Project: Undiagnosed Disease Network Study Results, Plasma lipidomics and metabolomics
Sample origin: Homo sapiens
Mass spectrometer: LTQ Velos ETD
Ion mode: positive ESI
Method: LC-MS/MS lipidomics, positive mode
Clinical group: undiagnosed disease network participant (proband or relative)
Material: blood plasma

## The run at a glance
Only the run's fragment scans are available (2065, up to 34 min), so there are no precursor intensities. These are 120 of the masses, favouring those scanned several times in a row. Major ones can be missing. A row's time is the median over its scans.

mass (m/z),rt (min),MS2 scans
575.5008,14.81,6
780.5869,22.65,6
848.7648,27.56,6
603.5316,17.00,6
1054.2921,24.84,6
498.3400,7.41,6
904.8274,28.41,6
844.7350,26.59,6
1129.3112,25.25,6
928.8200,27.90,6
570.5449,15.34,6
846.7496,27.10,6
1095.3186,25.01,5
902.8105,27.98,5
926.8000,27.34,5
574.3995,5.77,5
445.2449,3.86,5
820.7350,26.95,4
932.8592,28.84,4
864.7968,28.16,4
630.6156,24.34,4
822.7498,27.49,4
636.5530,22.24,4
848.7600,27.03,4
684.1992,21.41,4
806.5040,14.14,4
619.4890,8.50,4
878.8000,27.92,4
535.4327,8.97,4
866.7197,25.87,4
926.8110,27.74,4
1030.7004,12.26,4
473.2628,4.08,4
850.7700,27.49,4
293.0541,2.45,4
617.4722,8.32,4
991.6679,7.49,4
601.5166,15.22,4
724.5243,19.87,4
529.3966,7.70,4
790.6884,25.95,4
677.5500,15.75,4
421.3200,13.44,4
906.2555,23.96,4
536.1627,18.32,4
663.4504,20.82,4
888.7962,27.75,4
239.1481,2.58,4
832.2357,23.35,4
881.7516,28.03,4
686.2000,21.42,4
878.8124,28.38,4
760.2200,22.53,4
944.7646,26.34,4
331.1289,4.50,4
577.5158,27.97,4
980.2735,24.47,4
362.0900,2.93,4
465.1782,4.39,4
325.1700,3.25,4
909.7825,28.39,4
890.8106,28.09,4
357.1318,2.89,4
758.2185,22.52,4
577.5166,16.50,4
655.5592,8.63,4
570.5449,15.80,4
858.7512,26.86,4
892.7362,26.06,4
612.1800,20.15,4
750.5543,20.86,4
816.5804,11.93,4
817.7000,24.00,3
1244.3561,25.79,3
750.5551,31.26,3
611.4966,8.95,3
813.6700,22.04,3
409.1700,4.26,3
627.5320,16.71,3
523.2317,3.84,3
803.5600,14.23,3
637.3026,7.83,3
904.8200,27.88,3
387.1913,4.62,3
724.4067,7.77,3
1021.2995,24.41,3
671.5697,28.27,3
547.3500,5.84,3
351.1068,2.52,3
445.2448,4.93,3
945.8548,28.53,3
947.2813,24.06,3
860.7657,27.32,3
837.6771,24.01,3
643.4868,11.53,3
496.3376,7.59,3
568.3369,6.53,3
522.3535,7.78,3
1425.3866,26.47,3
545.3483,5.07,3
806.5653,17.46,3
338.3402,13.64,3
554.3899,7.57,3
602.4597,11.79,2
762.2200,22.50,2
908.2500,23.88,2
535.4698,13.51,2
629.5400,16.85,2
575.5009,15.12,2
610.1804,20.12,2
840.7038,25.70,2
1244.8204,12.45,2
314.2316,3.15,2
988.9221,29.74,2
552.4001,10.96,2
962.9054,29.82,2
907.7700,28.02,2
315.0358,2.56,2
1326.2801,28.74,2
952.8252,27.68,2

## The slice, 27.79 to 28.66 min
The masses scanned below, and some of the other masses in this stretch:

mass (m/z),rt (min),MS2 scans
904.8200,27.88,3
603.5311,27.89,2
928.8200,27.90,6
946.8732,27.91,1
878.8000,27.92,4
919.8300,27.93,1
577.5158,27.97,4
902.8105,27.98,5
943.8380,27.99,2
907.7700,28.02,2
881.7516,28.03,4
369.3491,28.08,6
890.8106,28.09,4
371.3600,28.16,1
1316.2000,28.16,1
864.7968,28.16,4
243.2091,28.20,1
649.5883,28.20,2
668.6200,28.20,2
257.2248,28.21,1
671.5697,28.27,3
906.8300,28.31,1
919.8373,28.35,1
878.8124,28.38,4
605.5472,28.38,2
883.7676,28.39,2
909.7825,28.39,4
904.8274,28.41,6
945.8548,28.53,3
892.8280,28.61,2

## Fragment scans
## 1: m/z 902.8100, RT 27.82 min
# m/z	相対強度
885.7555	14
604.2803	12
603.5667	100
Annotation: Best ion formula, uncertain: C57H108NO6+.
Peak assignments:
  603.5667: C40H75O3+

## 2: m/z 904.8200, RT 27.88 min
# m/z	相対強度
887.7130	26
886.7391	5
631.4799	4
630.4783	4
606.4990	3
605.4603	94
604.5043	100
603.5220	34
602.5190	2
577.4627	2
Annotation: Best ion formula, uncertain: C57H108NO6+. The selected precursor is its M+2 isotope peak.

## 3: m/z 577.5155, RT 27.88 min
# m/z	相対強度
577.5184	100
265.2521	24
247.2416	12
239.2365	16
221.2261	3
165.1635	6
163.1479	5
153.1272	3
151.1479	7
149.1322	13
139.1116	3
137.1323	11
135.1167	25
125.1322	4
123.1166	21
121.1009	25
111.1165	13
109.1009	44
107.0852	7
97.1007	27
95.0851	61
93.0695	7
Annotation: Composition C37H69O4+; not identified further. Class: Glycerolipids.
Peak assignments:
  93.0695: C7H9+
  95.0851: C7H11+
  97.1007: C7H13+
  107.0852: C8H11+
  109.1009: C8H13+
  111.1165: C8H15+
  121.1009: C9H13+
  123.1166: C9H15+
  125.1322: C9H17+
  135.1167: C10H15+
  137.1323: C10H17+
  139.1116: C9H15O+
  149.1322: C11H17+
  151.1479: C11H19+
  153.1272: C10H17O+
  163.1479: C12H19+
  165.1635: C12H21+
  221.2261: C16H29+
  239.2365: C16H31O+
  247.2416: C18H31+
  265.2521: C18H33O+
  577.5184: C37H69O4+ precursor

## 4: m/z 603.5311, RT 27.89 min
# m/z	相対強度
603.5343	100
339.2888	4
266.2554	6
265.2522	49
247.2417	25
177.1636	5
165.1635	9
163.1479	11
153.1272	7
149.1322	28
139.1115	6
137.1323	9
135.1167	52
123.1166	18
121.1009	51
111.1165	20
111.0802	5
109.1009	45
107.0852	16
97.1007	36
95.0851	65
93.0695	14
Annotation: Composition C39H71O4+; not identified further. Class: Glycerolipids.
Peak assignments:
  93.0695: C7H9+
  95.0851: C7H11+
  97.1007: C7H13+
  107.0852: C8H11+
  109.1009: C8H13+
  111.0802: C7H11O+
  111.1165: C8H15+
  121.1009: C9H13+
  123.1166: C9H15+
  135.1167: C10H15+
  137.1323: C10H17+
  139.1115: C9H15O+
  149.1322: C11H17+
  153.1272: C10H17O+
  163.1479: C12H19+
  165.1635: C12H21+
  177.1636: C13H21+
  247.2417: C18H31+
  265.2522: C18H33O+
  339.2888: C21H39O3+
  603.5343: C39H71O4+ precursor

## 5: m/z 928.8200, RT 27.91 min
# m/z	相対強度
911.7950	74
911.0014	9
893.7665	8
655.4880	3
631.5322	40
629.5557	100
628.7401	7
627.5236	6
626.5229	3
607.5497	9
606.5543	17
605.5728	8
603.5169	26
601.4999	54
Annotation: Best ion formula, uncertain: C59H108NO6+. The selected precursor is its M+2 isotope peak.

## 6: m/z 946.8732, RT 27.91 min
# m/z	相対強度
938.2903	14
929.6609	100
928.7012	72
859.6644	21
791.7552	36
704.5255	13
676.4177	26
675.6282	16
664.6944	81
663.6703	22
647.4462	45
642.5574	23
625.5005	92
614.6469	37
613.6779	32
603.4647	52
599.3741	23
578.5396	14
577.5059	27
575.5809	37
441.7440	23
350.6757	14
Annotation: Best ion formula, uncertain: C60H116NO6+.

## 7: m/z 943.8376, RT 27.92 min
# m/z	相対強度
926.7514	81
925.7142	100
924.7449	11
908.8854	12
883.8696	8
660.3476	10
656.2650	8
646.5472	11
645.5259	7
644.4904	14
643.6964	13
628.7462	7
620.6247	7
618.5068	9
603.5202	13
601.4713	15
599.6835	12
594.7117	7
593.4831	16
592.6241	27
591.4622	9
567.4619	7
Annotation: Composition C59H111N2O6+; not identified further. Another ion of the same compound would help confirm this.

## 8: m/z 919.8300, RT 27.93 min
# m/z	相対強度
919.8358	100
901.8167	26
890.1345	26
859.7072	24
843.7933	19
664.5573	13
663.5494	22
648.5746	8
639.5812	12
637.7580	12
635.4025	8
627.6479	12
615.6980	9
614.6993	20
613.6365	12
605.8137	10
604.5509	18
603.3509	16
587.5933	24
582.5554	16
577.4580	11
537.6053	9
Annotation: Best ion formula, uncertain: C57H109N2O6+. The selected precursor is its M+2 isotope peak.

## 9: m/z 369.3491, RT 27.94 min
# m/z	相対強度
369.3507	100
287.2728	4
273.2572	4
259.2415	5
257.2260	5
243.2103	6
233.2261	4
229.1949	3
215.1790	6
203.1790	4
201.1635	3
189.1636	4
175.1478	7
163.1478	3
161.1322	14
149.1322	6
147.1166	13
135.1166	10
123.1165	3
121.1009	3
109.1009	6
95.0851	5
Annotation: Composition C27H45+; not identified further. Class: Steroids and steroid derivatives.
Peak assignments:
  95.0851: C7H11+
  109.1009: C8H13+
  121.1009: C9H13+
  123.1165: C9H15+
  135.1166: C10H15+
  147.1166: C11H15+
  149.1322: C11H17+
  161.1322: C12H17+
  163.1478: C12H19+
  175.1478: C13H19+
  189.1636: C14H21+
  201.1635: C15H21+
  203.1790: C15H23+
  215.1790: C16H23+
  229.1949: C17H25+
  233.2261: C17H29+
  243.2103: C18H27+
  257.2260: C19H29+
  259.2415: C19H31+
  273.2572: C20H33+
  287.2728: C21H35+
  369.3507: C27H45+ precursor

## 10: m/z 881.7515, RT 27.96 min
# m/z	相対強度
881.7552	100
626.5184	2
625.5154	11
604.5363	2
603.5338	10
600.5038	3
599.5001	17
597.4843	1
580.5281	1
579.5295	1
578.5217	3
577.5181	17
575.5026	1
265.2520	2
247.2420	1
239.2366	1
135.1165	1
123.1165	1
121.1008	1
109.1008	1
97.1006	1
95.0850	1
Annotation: Ion C55H102NaO6+, likely [M+Na]+ of C55H102O6; structure open. Class: Glycerolipids.
Peak assignments:
  95.0850: C7H11+
  109.1008: C8H13+
  239.2366: C16H31O+
  265.2520: C18H33O+
  577.5181: C37H69O4+
  579.5295: C35H72NaO4+
  597.4843: C37H66NaO4+
  603.5338: C39H71O4+
  625.5154: C39H70NaO4+
  881.7552: C55H102NaO6+ precursor

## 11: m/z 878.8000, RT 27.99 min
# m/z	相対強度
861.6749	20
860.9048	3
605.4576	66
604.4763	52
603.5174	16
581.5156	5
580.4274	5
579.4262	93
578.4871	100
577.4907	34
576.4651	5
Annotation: Best ion formula, uncertain: C55H106NO6+. The selected precursor is its M+2 isotope peak.

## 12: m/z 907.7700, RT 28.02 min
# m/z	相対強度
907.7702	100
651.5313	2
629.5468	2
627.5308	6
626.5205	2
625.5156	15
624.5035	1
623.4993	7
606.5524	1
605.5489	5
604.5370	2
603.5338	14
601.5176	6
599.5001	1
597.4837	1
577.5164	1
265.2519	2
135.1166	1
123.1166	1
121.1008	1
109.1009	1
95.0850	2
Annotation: Ion C57H104NaO6+, likely [M+Na]+ of C57H104O6; structure open. Class: Glycerolipids.
Peak assignments:
  95.0850: C7H11+
  109.1009: C8H13+
  121.1008: C9H13+
  123.1166: C9H15+
  135.1166: C10H15+
  265.2519: C18H33O+
  603.5338: C39H71O4+
  623.4993: C39H68NaO4+
  651.5313: C41H72NaO4+
  907.7702: C57H104NaO6+ precursor

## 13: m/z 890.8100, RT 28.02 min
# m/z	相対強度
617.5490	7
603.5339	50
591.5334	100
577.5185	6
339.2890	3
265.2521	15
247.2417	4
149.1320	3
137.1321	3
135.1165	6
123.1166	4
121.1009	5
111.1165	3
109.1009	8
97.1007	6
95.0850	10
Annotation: Lipid: TG 53:2 (C56H104O6, [M+NH4]+). Sum composition; the individual chains are not resolved.
Peak assignments:
  95.0850: C7H11+
  97.1007: C7H13+
  109.1009: C8H13+
  121.1009: C9H13+
  123.1166: C9H15+
  135.1165: C10H15+
  247.2417: C18H31+
  265.2521: C18H33O+
  577.5185: C37H69O4+
  591.5334: C38H71O4+
  603.5339: C39H71O4+
  617.5490: C40H73O4+

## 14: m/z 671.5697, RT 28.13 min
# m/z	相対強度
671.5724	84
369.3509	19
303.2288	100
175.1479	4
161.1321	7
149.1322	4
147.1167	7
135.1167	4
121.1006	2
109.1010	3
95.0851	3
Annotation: Level 3: C45H76O2 | [M+Na]+ | CE 18:2 or isomer. (cholesteryl ester).
Peak assignments:
  121.1006: C9H13+
  161.1321: C12H17+
  303.2288: C18H32NaO2+
  369.3509: C27H45+
  671.5724: C45H76NaO2+ precursor

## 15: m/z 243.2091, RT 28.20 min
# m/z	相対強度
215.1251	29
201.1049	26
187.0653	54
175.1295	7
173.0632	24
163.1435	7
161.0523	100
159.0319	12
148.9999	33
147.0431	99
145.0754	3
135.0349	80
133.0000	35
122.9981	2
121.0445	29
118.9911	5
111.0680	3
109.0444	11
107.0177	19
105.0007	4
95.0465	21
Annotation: Composition C18H27+; not identified further. This scan alone may not settle the call. Much of the strong signal is not assigned to this ion.

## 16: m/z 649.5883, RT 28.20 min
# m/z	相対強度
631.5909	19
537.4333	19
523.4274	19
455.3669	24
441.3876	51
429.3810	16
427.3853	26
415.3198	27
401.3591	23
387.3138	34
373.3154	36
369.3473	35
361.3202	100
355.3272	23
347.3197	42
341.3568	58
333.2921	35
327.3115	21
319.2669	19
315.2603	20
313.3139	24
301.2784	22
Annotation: Elutes with scan 14, and together they fit one molecule, C45H76O2, as [M+Na]+ there and [M+H]+ here. The ion is then C45H77O2+.

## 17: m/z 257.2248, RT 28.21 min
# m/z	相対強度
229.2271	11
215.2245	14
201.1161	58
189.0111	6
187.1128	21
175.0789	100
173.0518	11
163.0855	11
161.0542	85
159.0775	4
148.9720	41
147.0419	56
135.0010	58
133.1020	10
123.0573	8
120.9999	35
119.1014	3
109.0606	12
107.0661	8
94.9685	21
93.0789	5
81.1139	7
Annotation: Composition C19H29+; not identified further. This scan alone may not settle the call. Much of the strong signal is not assigned to this ion.

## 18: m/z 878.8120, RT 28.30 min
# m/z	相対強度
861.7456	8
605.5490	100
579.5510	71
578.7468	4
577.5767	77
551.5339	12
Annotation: Best ion formula, uncertain: C55H108NO6+. This scan alone may not settle the call.
Peak assignments:
  605.5490: C39H73O4+

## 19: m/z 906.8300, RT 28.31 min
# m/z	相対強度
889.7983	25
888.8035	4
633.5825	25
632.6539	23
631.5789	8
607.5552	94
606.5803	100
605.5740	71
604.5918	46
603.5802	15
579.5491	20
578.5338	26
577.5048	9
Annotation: Best ion formula, uncertain: C57H110NO6+. The selected precursor is its M+2 isotope peak.

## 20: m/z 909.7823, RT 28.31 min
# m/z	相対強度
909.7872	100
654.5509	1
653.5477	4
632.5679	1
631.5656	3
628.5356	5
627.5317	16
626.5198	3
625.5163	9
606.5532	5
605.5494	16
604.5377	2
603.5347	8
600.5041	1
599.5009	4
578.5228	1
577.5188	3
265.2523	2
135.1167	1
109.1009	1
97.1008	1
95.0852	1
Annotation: Ion C57H106NaO6+, likely [M+Na]+ of C57H106O6; structure open.
Peak assignments:
  95.0852: C7H11+
  97.1008: C7H13+
  109.1009: C8H13+
  135.1167: C10H15+
  265.2523: C18H33O+
  577.5188: C37H69O4+
  603.5347: C39H71O4+
  605.5494: C39H73O4+
  625.5163: C39H70NaO4+
  631.5656: C41H75O4+
  653.5477: C41H74NaO4+
  909.7872: C57H106NaO6+ precursor

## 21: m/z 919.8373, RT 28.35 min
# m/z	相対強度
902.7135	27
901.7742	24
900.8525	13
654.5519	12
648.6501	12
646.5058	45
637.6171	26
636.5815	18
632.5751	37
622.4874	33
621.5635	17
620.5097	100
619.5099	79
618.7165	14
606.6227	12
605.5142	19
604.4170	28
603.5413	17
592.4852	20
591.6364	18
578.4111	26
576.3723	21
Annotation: Best ion formula, uncertain: C57H111N2O6+. Another ion of the same compound would help confirm this.

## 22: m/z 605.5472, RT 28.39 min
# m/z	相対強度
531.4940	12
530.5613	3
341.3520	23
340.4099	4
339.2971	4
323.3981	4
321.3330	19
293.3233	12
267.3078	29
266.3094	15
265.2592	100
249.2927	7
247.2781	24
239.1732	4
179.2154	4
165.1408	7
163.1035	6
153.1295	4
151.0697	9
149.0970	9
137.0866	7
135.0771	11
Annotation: Composition C39H73O4+; not identified further. This scan alone may not settle the call.

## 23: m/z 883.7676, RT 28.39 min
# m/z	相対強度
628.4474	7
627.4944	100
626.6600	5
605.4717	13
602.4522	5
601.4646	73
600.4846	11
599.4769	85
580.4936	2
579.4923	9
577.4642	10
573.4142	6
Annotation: Composition C55H104NaO6+; not identified further. This scan alone may not settle the call.

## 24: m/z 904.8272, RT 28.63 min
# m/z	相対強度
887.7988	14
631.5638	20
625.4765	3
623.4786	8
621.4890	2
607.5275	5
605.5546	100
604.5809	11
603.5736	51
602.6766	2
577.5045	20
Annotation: This mass peaks at the same time as that of scan 20, and together they fit one molecule, C57H106O6, as [M+Na]+ there and [M+NH4]+ here. That would make the ion C57H110NO6+.

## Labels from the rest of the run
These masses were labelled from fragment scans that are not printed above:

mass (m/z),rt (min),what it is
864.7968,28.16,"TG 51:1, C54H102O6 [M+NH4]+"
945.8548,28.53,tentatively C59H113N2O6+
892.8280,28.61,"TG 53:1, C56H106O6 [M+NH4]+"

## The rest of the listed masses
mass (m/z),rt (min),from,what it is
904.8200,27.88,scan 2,perhaps an isotope peak of C57H108NO6+
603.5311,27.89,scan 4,C39H71O4+
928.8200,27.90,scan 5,perhaps an isotope peak of C59H108NO6+
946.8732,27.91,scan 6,tentatively C60H116NO6+
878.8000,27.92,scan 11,perhaps an isotope peak of C55H106NO6+
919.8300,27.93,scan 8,perhaps an isotope peak of C57H109N2O6+
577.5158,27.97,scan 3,C37H69O4+
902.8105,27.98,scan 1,tentatively C57H108NO6+
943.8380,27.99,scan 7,probably C59H111N2O6+
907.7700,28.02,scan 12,probably C57H104O6 [M+Na]+
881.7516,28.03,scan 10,probably C55H102O6 [M+Na]+
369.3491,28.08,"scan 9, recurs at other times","C27H45+ (perhaps background, or a peak's tail)"
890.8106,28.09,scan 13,"TG 53:2, C56H104O6 [M+NH4]+"
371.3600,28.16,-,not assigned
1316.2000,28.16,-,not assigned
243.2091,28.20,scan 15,probably C18H27+ (the spectrum may be mixed)
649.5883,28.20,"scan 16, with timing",probably [M+H]+ of the molecule that gives 671.5697 (tentatively CE 18:2 or an isomer)
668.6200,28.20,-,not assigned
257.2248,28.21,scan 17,probably C19H29+ (the spectrum may be mixed)
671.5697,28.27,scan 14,"tentatively CE 18:2 or an isomer, C45H76O2 [M+Na]+"
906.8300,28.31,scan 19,perhaps an isotope peak of C57H110NO6+
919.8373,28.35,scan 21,tentatively C57H111N2O6+
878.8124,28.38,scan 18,tentatively C55H108NO6+
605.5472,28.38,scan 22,probably C39H73O4+
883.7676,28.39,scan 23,probably C55H104NaO6+
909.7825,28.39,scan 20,probably C57H106O6 [M+Na]+
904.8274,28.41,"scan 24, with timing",probably [M+NH4]+ of the molecule that gives 909.7825 (C57H106O6)

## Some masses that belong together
- At 28.27 min, 2 masses probably come from one molecule, tentatively CE 18:2 or an isomer (C45H76O2): 671.5697 [M+Na]+ and 649.5883 [M+H]+.
- At 28.39 min, 2 masses probably come from one molecule, C57H106O6: 909.7825 [M+Na]+ and 904.8274 [M+NH4]+.